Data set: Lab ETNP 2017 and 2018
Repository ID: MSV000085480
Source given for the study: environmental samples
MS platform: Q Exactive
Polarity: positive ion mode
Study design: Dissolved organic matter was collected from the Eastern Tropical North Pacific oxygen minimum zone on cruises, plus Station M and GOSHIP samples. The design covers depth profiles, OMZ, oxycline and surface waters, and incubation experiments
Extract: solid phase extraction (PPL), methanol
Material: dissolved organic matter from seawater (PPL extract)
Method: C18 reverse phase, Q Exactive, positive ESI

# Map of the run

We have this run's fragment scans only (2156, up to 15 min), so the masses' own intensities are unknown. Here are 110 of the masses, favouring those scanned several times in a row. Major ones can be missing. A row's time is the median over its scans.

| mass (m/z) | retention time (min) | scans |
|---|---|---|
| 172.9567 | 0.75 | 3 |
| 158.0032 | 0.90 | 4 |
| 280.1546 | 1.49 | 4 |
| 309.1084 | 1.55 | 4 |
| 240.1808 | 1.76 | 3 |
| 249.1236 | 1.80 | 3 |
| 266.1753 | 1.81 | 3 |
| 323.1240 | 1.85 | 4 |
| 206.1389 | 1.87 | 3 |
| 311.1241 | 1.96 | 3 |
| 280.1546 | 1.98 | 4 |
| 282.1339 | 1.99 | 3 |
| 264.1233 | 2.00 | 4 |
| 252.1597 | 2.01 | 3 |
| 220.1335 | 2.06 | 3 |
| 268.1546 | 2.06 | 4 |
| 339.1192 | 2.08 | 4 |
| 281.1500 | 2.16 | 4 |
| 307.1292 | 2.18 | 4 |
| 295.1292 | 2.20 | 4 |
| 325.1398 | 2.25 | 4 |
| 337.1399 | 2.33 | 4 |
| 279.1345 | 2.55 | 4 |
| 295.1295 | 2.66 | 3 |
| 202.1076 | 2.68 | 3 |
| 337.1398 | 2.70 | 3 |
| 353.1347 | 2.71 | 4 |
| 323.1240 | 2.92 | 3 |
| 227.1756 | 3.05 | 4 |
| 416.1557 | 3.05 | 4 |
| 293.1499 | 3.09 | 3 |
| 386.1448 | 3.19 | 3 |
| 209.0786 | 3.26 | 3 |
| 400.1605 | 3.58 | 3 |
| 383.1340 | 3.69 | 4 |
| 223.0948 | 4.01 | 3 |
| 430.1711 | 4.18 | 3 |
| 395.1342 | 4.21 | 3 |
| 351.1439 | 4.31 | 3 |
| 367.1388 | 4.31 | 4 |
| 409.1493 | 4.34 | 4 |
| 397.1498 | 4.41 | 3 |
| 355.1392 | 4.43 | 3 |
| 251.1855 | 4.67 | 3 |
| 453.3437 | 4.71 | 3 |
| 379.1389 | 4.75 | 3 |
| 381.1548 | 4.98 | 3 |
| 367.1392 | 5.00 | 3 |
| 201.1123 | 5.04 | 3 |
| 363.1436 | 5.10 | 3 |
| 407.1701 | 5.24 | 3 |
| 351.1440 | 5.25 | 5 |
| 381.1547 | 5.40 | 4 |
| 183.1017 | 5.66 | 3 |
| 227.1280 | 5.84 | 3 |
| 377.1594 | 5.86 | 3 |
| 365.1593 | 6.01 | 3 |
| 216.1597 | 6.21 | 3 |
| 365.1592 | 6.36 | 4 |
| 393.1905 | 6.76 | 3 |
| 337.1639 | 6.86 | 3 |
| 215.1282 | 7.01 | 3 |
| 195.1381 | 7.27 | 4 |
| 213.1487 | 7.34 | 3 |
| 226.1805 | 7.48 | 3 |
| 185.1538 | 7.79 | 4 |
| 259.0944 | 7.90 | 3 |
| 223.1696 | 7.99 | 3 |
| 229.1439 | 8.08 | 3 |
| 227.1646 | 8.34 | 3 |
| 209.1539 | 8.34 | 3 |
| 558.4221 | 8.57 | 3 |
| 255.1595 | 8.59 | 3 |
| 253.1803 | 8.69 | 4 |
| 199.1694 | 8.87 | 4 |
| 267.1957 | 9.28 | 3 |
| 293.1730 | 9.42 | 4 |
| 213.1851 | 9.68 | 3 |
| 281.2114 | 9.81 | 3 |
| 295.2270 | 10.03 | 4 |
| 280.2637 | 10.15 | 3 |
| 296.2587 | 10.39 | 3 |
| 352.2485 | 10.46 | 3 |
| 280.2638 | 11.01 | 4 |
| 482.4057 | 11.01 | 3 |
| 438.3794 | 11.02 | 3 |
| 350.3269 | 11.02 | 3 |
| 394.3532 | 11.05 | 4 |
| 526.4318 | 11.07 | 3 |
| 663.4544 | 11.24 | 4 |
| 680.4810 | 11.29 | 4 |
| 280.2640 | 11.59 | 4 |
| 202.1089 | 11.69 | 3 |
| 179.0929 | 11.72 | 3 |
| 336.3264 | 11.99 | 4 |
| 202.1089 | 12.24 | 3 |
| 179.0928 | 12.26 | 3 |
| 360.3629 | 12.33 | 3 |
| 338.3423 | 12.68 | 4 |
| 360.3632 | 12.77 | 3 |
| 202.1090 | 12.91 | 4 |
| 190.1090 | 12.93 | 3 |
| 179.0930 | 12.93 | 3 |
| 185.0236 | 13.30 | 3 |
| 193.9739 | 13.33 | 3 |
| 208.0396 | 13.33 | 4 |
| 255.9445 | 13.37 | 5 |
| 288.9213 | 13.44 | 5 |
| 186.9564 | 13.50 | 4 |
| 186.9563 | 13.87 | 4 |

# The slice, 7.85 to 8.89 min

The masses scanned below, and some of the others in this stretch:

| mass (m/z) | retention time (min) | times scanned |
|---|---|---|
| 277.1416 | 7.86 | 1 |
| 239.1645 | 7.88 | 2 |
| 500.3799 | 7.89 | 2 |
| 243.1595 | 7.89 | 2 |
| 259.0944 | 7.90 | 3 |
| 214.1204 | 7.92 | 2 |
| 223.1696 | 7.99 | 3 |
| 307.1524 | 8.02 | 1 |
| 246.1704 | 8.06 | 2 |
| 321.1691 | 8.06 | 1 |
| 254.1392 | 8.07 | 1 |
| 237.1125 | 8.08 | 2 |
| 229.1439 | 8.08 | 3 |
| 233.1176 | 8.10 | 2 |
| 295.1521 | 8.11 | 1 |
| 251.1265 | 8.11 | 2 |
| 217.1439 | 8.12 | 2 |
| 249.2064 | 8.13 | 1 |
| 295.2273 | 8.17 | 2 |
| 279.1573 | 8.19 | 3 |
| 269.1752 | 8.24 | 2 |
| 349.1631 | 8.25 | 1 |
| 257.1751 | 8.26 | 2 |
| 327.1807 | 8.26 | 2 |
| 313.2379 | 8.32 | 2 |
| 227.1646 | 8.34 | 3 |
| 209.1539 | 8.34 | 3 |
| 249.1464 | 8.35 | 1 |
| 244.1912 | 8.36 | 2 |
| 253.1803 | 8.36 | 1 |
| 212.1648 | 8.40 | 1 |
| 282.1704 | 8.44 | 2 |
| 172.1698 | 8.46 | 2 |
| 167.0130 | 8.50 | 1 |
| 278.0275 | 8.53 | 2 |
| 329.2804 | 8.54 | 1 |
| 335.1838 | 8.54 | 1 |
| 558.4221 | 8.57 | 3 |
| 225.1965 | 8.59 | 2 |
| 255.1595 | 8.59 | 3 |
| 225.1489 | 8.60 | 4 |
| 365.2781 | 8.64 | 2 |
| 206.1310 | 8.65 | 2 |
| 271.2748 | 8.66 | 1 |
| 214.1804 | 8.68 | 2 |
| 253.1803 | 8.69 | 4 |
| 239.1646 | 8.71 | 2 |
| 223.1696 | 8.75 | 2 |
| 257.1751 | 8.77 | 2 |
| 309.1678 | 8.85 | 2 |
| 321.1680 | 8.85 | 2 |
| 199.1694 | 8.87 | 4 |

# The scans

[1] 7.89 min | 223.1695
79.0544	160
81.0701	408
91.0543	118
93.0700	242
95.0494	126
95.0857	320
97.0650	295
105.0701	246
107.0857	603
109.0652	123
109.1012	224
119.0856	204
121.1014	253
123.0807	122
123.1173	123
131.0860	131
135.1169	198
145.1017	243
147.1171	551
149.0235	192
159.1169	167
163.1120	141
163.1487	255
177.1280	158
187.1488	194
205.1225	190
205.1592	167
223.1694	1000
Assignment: A weak lead: FA 14:2;O, C14H24O3, [M+H-H2O]+.
Fragment ions: 79.0544 C6H7+ (loss of C8H16O2) | 81.0701 C6H9+ (loss of C8H14O2) | 91.0543 C7H7+ (loss of C7H16O2) | 93.0700 C7H9+ (loss of C7H14O2) | 95.0494 C6H7O+ (loss of C8H16O) | 95.0857 C7H11+ (loss of C7H12O2) | 97.0650 C6H9O+ (loss of C8H14O) | 105.0701 C8H9+ (loss of C6H14O2) | 107.0857 C8H11+ (loss of C6H12O2) | 109.0652 C7H9O+ (loss of C7H14O) | 109.1012 C8H13+ (loss of C6H10O2) | 119.0856 C9H11+ (loss of C5H12O2) | 121.1014 C9H13+ (loss of C5H10O2) | 123.0807 C8H11O+ (loss of C6H12O) | 123.1173 C9H15+ (loss of C5H8O2) | 135.1169 C10H15+ (loss of C4H8O2) | 145.1017 C11H13+ | 147.1171 C11H15+ (loss of C3H8O2) | 159.1169 C12H15+ | 163.1120 C11H15O+ (loss of C3H8O) | 163.1487 C12H19+ (loss of C2H4O2) | 177.1280 C12H17O+ (loss of C2H6O) | 187.1488 C14H19+ (loss of 2 H2O) | 205.1592 C14H21O+ (loss of H2O) | 223.1694 C14H23O2+ (precursor)

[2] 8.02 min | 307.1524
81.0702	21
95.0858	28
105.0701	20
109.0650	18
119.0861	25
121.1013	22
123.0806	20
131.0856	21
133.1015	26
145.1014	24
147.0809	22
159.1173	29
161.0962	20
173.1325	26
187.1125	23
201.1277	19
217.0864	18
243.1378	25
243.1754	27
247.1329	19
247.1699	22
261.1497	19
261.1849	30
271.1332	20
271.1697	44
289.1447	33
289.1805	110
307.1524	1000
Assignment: Ion formula probably C15H24NaO5+.
Fragment ions: 81.0702 C6H9+ | 95.0858 C7H11+ | 105.0701 C8H9+ | 109.0650 C7H9O+ (loss of C8H15NaO4) | 119.0861 C9H11+ (loss of C6H13NaO5) | 121.1013 C9H13+ (loss of C6H11NaO5) | 123.0806 C8H11O+ (loss of C7H13NaO4) | 131.0856 C10H11+ | 133.1015 C10H13+ (loss of C5H11NaO5) | 145.1014 C11H13+ | 147.0809 C10H11O+ | 159.1173 C12H15+ | 161.0962 C11H13O+ | 173.1325 C13H17+ | 187.1125 C13H15O+ | 201.1277 C14H17O+ | 247.1329 C15H19O3+ | 307.1524 C15H24NaO5+ (precursor)

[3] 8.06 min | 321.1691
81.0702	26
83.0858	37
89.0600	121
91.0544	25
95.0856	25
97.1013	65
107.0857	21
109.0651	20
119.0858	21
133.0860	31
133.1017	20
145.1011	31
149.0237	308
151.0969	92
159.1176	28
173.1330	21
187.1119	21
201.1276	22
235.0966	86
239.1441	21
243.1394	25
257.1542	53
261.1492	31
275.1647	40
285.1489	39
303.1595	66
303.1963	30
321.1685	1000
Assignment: Ion formula probably C18H25O5+. A better scan would help confirm this.
Fragment ions: 81.0702 C6H9+ | 83.0858 C6H11+ | 91.0544 C7H7+ | 95.0856 C7H11+ | 97.1013 C7H13+ | 107.0857 C8H11+ | 109.0651 C7H9O+ | 119.0858 C9H11+ | 133.1017 C10H13+ (loss of C8H12O5) | 145.1011 C11H13+ (loss of C7H12O5) | 149.0237 C8H5O3+ (loss of C10H20O2) | 151.0969 C6H15O4+ (loss of C12H10O) | 159.1176 C12H15+ (loss of C6H10O5) | 173.1330 C13H17+ (loss of C5H8O5) | 187.1119 C13H15O+ (loss of C5H10O4) | 201.1276 C14H17O+ (loss of C4H8O4) | 235.0966 C13H15O4+ (loss of C5H10O) | 239.1441 C17H19O+ | 257.1542 C17H21O2+ (loss of CH2O2 + H2O) | 261.1492 C16H21O3+ (loss of C2H4O2) | 275.1647 C17H23O3+ (loss of CH2O2) | 285.1489 C18H21O3+ (loss of 2 H2O) | 303.1595 C18H23O4+ (loss of H2O) | 321.1685 C18H25O5+ (precursor)

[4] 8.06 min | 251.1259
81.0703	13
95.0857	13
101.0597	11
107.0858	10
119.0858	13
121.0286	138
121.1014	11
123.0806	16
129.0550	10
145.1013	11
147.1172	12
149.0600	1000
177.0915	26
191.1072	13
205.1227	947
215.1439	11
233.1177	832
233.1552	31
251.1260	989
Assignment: Ion formula probably C12H20NaO4+. A better scan would help confirm this.

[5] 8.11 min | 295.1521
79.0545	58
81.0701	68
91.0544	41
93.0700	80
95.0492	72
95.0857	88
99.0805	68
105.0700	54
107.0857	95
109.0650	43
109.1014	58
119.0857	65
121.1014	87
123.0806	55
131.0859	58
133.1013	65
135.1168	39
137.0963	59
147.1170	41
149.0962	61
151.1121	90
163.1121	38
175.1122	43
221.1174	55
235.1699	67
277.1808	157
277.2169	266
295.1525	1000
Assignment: The ion is C14H24NaO5+. This ion alone may not settle the call.
Fragment ions: 79.0545 C6H7+ | 81.0701 C6H9+ | 91.0544 C7H7+ | 93.0700 C7H9+ | 95.0492 C6H7O+ | 95.0857 C7H11+ | 99.0805 C6H11O+ (loss of C8H13NaO4) | 105.0700 C8H9+ | 107.0857 C8H11+ (loss of C6H13NaO5) | 109.0650 C7H9O+ (loss of C7H15NaO4) | 109.1014 C8H13+ (loss of C6H11NaO5) | 119.0857 C9H11+ | 121.1014 C9H13+ (loss of C5H11NaO5) | 123.0806 C8H11O+ (loss of C6H13NaO4) | 131.0859 C10H11+ | 133.1013 C10H13+ | 135.1168 C10H15+ (loss of C4H9NaO5) | 137.0963 C9H13O+ (loss of C5H11NaO4) | 147.1170 C11H15+ | 149.0962 C10H13O+ | 151.1121 C10H15O+ (loss of C4H9NaO4) | 163.1121 C11H15O+ | 175.1122 C12H15O+ | 221.1174 C13H17O3+ | 295.1525 C14H24NaO5+ (precursor)

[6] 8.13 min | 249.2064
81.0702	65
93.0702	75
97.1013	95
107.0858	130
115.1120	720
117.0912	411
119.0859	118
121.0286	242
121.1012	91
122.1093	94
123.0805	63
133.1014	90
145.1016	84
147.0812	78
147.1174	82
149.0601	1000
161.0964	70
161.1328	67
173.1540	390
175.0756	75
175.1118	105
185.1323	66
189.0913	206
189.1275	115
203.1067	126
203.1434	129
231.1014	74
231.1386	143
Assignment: Ion C13H29O4+, likely [M+H]+ of C13H28O4; structure open.

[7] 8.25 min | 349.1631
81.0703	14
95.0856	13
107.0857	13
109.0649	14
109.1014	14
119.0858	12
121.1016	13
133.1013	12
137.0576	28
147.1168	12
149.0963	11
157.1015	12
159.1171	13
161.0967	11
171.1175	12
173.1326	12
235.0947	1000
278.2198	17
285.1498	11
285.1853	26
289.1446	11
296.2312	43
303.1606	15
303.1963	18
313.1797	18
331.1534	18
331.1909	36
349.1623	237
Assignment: Ion formula probably C17H26NaO6+.
Fragment ions: 235.0947 C11H16NaO4+ (loss of C6H10O2) | 349.1623 C17H26NaO6+ (precursor)

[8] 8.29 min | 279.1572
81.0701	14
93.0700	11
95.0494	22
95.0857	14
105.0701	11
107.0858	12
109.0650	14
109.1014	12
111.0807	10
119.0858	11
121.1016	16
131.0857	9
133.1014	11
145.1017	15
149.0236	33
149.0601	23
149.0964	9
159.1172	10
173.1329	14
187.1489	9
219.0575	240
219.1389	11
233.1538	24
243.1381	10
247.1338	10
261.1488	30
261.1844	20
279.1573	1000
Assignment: The ion is C14H24NaO4+. This ion alone may not settle the call.

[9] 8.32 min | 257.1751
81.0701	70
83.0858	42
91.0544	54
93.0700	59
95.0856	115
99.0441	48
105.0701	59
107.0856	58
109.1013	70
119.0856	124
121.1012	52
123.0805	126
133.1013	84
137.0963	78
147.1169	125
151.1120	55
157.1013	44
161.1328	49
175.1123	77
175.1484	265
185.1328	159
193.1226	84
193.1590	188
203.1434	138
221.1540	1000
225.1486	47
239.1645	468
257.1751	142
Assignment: A weak lead: FA 14:2;O2, C14H24O4, [M+H]+.
Fragment ions: 81.0701 C6H9+ (loss of C8H16O4) | 83.0858 C6H11+ (loss of C8H14O4) | 91.0544 C7H7+ | 93.0700 C7H9+ (loss of C7H16O4) | 95.0856 C7H11+ (loss of C7H14O4) | 99.0441 C5H7O2+ (loss of C9H18O2) | 105.0701 C8H9+ | 107.0856 C8H11+ (loss of C6H14O4) | 109.1013 C8H13+ (loss of C6H12O4) | 119.0856 C9H11+ | 121.1012 C9H13+ (loss of C5H12O4) | 123.0805 C8H11O+ (loss of C6H14O3) | 133.1013 C10H13+ | 137.0963 C9H13O+ (loss of C5H12O3) | 147.1169 C11H15+ | 151.1120 C10H15O+ (loss of C4H10O3) | 157.1013 C12H13+ | 161.1328 C12H17+ | 175.1123 C12H15O+ | 175.1484 C13H19+ | 185.1328 C14H17+ | 193.1226 C12H17O2+ | 193.1590 C13H21O+ (loss of CH2O2 + H2O) | 203.1434 C14H19O+ (loss of 3 H2O) | 221.1540 C14H21O2+ (loss of 2 H2O) | 225.1486 C13H21O3+ (loss of CH4O) | 239.1645 C14H23O3+ (loss of H2O) | 257.1751 C14H25O4+ (precursor)

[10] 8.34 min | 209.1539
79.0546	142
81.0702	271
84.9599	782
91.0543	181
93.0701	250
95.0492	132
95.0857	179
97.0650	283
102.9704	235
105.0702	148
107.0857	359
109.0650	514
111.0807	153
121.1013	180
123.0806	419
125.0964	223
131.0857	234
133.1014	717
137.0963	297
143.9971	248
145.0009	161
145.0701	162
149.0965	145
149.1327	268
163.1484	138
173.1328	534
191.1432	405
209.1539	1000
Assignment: The ion is C13H21O2+.
Fragment ions: 79.0546 C6H7+ (loss of C7H14O2) | 81.0702 C6H9+ (loss of C7H12O2) | 91.0543 C7H7+ (loss of C6H14O2) | 93.0701 C7H9+ (loss of C6H12O2) | 95.0492 C6H7O+ (loss of C7H14O) | 95.0857 C7H11+ (loss of C6H10O2) | 97.0650 C6H9O+ (loss of C7H12O) | 105.0702 C8H9+ (loss of C5H12O2) | 107.0857 C8H11+ (loss of C5H10O2) | 109.0650 C7H9O+ (loss of C6H12O) | 111.0807 C7H11O+ (loss of C6H10O) | 121.1013 C9H13+ (loss of C4H8O2) | 123.0806 C8H11O+ (loss of C5H10O) | 125.0964 C8H13O+ (loss of C5H8O) | 131.0857 C10H11+ | 133.1014 C10H13+ (loss of C3H8O2) | 137.0963 C9H13O+ (loss of C4H8O) | 149.0965 C10H13O+ (loss of C3H8O) | 149.1327 C11H17+ (loss of C2H4O2) | 163.1484 C12H19+ (loss of CH2O2) | 173.1328 C13H17+ (loss of 2 H2O) | 191.1432 C13H19O+ (loss of H2O) | 209.1539 C13H21O2+ (precursor)

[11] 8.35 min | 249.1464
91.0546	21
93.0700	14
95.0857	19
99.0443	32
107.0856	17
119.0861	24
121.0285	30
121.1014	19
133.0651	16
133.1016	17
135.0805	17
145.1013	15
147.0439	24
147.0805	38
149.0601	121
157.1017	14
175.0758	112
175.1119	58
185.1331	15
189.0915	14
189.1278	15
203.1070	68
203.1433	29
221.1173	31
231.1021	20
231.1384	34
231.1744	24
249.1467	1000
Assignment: The ion is C13H22NaO3+. This ion alone may not settle the call.

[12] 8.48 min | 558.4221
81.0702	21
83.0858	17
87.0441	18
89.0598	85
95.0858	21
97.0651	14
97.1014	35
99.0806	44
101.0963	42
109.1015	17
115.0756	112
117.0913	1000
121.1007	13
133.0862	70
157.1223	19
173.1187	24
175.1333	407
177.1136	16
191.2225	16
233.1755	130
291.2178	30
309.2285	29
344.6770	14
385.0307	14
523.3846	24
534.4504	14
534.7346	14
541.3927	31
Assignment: [M+NH4]+ of C27H56O10; best candidate, uncertain: PPG (9), CC(O)COC(C)COC(C)COC(C)COC(C)COC(C)COC(C)COC(C)COC(C)CO.
Fragment ions: 89.0598 C4H9O2+ | 99.0806 C6H11O+ | 101.0963 C6H13O+ | 115.0756 C6H11O2+ | 117.0913 C6H13O2+ | 133.0862 C6H13O3+ | 175.1333 C9H19O3+ | 233.1755 C12H25O4+
Candidates for C27H56O10 [M+NH4]+, with the chance of each: PPG (9), CC(O)COC(C)COC(C)COC(C)COC(C)COC(C)COC(C)COC(C)COC(C)CO (0.65) | none of these (0.35)

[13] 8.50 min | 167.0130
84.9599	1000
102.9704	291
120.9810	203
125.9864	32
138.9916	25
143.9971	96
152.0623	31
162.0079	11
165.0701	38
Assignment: Likely inorganic or metal-containing ion.

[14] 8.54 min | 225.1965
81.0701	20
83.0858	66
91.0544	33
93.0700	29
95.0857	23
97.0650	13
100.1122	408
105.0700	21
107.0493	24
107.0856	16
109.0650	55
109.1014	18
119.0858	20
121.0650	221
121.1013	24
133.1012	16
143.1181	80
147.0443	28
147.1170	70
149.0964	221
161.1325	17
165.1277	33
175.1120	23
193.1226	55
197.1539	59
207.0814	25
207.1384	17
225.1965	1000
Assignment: [M+H]+ of C13H24N2O; probably Dicyclohexylurea, O=C(NC1CCCCC1)NC1CCCCC1 or a near isomer.
Fragment ions: 81.0701 C6H9+ (loss of C7H16N2O) | 83.0858 C6H11+ (loss of C7H14N2O) | 91.0544 C7H7+ | 93.0700 C7H9+ (loss of C6H16N2O) | 95.0857 C7H11+ (loss of C6H14N2O) | 100.1122 C6H14N+ (loss of C7H11NO) | 105.0700 C8H9+ | 107.0493 C7H7O+ | 107.0856 C8H11+ (loss of C5H14N2O) | 109.0650 C7H9O+ (loss of C6H16N2) | 109.1014 C8H13+ (loss of C5H12N2O) | 119.0858 C9H11+ | 121.0650 C8H9O+ | 121.1013 C9H13+ (loss of C4H12N2O) | 143.1181 C7H15N2O+ (loss of C6H10) | 147.1170 C11H15+ | 161.1325 C12H17+ | 165.1277 C11H17O+ (loss of C2H8N2) | 225.1965 C13H25N2O+ (precursor)
Candidates for C13H24N2O [M+H]+, with the chance of each: Dicyclohexylurea, O=C(NC1CCCCC1)NC1CCCCC1 (0.49) | none of these (0.51)

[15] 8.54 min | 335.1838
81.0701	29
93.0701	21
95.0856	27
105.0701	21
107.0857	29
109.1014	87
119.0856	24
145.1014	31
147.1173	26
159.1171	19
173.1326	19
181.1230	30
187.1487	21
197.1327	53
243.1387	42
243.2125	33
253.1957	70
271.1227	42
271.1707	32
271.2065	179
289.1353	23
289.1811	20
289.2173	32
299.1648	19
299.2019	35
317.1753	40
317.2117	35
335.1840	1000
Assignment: By mass alone: 173.1326 C13H17+, 159.1171 C12H15+, 147.1173 C11H15+, 145.1014 C11H13+, 119.0856 C9H11+, 109.1014 C8H13+, 107.0857 C8H11+, 105.0701 C8H9+, 95.0856 C7H11+, 93.0701 C7H9+, 81.0701 C6H9+.

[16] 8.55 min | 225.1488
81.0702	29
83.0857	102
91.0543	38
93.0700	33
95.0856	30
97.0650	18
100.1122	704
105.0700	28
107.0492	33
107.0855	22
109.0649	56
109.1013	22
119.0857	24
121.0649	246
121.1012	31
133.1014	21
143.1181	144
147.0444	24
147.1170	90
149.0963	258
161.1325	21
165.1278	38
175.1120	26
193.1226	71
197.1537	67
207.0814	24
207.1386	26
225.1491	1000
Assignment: The ion is C13H21O3+. A better scan would help confirm this.

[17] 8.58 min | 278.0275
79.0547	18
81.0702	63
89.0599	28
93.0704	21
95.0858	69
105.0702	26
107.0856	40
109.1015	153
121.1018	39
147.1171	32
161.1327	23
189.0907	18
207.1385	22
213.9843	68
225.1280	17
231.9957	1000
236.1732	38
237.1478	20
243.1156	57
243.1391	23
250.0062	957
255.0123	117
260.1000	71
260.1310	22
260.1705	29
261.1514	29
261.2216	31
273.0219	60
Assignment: Likely metal adduct ion.

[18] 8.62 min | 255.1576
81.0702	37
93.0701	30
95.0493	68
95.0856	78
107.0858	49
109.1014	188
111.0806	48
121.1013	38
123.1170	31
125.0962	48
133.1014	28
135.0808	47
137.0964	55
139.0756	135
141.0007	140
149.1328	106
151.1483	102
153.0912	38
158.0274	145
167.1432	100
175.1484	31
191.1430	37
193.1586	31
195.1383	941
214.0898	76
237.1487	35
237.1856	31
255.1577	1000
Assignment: Ion formula probably C12H24NaO4+. A better scan would help confirm this.
Fragment ions: 95.0493 C6H7O+ | 95.0856 C7H11+ | 107.0858 C8H11+ | 109.1014 C8H13+ | 111.0806 C7H11O+ | 121.1013 C9H13+ | 125.0962 C8H13O+ | 135.0808 C9H11O+ | 137.0964 C9H13O+ | 139.0756 C8H11O2+ | 149.1328 C11H17+ | 151.1483 C11H19+ | 153.0912 C9H13O2+ | 167.1432 C11H19O+ | 195.1383 C12H19O2+ | 255.1577 C12H24NaO4+ (precursor)

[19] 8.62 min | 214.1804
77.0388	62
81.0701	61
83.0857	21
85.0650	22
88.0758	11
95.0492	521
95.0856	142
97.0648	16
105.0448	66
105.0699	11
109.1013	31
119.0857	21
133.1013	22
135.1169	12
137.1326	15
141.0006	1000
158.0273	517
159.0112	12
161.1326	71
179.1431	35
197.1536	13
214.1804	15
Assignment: The ion is C12H24NO2+. Some main peaks are unassigned, so the spectrum may be mixed.

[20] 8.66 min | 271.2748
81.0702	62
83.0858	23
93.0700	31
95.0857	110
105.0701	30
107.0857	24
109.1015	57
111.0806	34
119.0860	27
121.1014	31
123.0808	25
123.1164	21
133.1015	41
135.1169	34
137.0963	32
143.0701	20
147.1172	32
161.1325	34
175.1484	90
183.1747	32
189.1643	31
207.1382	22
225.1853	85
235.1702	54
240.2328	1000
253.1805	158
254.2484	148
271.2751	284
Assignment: Ion C16H35N2O+, likely [M+H]+ of C16H34N2O; structure open.
Fragment ions: 81.0702 C6H9+ | 95.0857 C7H11+ | 109.1015 C8H13+ | 133.1015 C10H13+ | 240.2328 C15H30NO+ (loss of CH5N) | 254.2484 C16H32NO+ (loss of NH3) | 271.2751 C16H35N2O+ (precursor)

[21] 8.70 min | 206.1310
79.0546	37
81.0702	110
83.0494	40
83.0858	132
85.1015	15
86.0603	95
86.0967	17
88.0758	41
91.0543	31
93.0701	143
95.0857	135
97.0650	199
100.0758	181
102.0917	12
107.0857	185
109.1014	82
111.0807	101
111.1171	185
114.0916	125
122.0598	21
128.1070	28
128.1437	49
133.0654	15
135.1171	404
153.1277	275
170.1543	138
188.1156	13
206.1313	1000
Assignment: Ion formula probably C10H21ClNO+.
Fragment ions: 79.0546 C6H7+ | 81.0702 C6H9+ | 83.0494 C5H7O+ | 83.0858 C6H11+ (loss of C4H10ClNO) | 86.0603 C4H8NO+ (loss of C6H13Cl) | 86.0967 C5H12N+ (loss of C5H9ClO) | 88.0758 C4H10NO+ (loss of C6H11Cl) | 93.0701 C7H9+ | 95.0857 C7H11+ | 97.0650 C6H9O+ | 100.0758 C5H10NO+ (loss of C5H11Cl) | 107.0857 C8H11+ | 109.1014 C8H13+ | 111.0807 C7H11O+ | 111.1171 C8H15+ (loss of C2H6ClNO) | 114.0916 C6H12NO+ (loss of C4H9Cl) | 128.1070 C7H14NO+ (loss of C3H7Cl) | 128.1437 C8H18N+ (loss of C2H3ClO) | 170.1543 C10H20NO+ (loss of HCl) | 206.1313 C10H21ClNO+ (precursor)

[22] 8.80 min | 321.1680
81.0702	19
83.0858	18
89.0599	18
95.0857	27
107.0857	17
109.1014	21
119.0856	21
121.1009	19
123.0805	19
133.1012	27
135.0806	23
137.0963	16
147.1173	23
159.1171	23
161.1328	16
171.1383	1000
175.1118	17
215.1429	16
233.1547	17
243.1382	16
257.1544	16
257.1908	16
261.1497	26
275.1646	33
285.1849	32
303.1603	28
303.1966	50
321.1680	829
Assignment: The ion is C16H26NaO5+. This ion alone may not settle the call.
Fragment ions: 171.1383 C10H19O2+ (loss of C6H7NaO3) | 321.1680 C16H26NaO5+ (precursor)

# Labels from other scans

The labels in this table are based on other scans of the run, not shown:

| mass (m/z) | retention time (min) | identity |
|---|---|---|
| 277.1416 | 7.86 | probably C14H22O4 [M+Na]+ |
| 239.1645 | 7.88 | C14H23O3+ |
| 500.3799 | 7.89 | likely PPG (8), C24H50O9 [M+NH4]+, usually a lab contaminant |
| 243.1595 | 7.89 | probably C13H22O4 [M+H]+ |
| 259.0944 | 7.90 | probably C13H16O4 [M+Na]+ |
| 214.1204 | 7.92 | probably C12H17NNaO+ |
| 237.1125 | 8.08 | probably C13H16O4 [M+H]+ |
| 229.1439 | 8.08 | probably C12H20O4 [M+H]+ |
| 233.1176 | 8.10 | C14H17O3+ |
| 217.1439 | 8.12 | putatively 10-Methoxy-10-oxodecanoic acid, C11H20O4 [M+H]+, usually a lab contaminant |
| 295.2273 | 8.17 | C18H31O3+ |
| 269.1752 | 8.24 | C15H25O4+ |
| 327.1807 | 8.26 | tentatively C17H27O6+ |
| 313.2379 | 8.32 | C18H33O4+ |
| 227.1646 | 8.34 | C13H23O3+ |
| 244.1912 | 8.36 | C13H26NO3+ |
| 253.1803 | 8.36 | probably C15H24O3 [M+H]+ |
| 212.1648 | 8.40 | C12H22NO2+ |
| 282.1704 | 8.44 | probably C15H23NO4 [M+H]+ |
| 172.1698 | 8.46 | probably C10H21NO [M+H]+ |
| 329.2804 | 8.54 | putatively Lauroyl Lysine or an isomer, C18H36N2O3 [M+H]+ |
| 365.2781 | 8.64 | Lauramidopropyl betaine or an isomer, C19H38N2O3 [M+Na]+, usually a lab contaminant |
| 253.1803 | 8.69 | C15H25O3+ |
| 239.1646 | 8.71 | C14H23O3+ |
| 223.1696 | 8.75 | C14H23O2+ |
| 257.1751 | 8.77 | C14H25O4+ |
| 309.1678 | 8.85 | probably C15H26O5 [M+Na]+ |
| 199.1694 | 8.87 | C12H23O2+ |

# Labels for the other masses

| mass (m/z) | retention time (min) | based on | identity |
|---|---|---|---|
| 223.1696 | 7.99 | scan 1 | tentatively FA 14:2;O, C14H24O3 [M+H-H2O]+ |
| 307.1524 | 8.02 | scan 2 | tentatively C15H24NaO5+ |
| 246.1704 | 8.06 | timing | probably [M+NH4]+ of the molecule that gives 229.1439 (C12H20O4) |
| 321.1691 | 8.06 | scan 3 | tentatively C18H25O5+ |
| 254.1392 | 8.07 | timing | probably [M+NH4]+ of the molecule that gives 237.1125 (C13H16O4) |
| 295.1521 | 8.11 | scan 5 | probably C14H24NaO5+ |
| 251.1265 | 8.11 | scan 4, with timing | probably [M+Na]+ of the molecule that gives 229.1439 (C12H20O4) |
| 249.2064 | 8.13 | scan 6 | probably C13H28O4 [M+H]+ |
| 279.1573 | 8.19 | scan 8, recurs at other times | probably C14H24NaO4+ (perhaps background, or a peak's tail) |
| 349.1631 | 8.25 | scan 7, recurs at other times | tentatively C17H26NaO6+ (perhaps background, or a peak's tail) |
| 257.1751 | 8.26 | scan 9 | tentatively FA 14:2;O2, C14H24O4 [M+H]+ |
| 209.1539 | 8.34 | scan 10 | C13H21O2+ |
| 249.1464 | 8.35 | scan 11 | probably C13H22NaO3+ |
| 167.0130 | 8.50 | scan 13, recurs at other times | probably an inorganic or metal-containing ion (perhaps background, or a peak's tail) |
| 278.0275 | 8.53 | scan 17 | probably a metal adduct ion |
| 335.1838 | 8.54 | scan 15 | unknown |
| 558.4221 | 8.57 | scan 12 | tentatively PPG (9), C27H56O10 [M+NH4]+, usually a lab contaminant |
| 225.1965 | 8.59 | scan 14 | likely Dicyclohexylurea or an isomer, C13H24N2O [M+H]+, usually a lab contaminant |
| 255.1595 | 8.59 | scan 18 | tentatively C12H24NaO4+ |
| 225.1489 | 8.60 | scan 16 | probably C13H21O3+ |
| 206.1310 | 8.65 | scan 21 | tentatively C10H21ClNO+ |
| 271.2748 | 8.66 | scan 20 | probably C16H34N2O [M+H]+ |
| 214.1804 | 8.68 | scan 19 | probably C12H24NO2+ (the spectrum may be mixed) |
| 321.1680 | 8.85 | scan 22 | probably C16H26NaO5+ |

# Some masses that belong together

- At 8.08 min, 2 masses probably come from one molecule, C13H16O4: 237.1125 [M+H]+ and 254.1392 [M+NH4]+.
- At 8.08 min, 3 masses probably come from one molecule, C12H20O4: 229.1439 [M+H]+, 251.1265 [M+Na]+ and 246.1704 [M+NH4]+.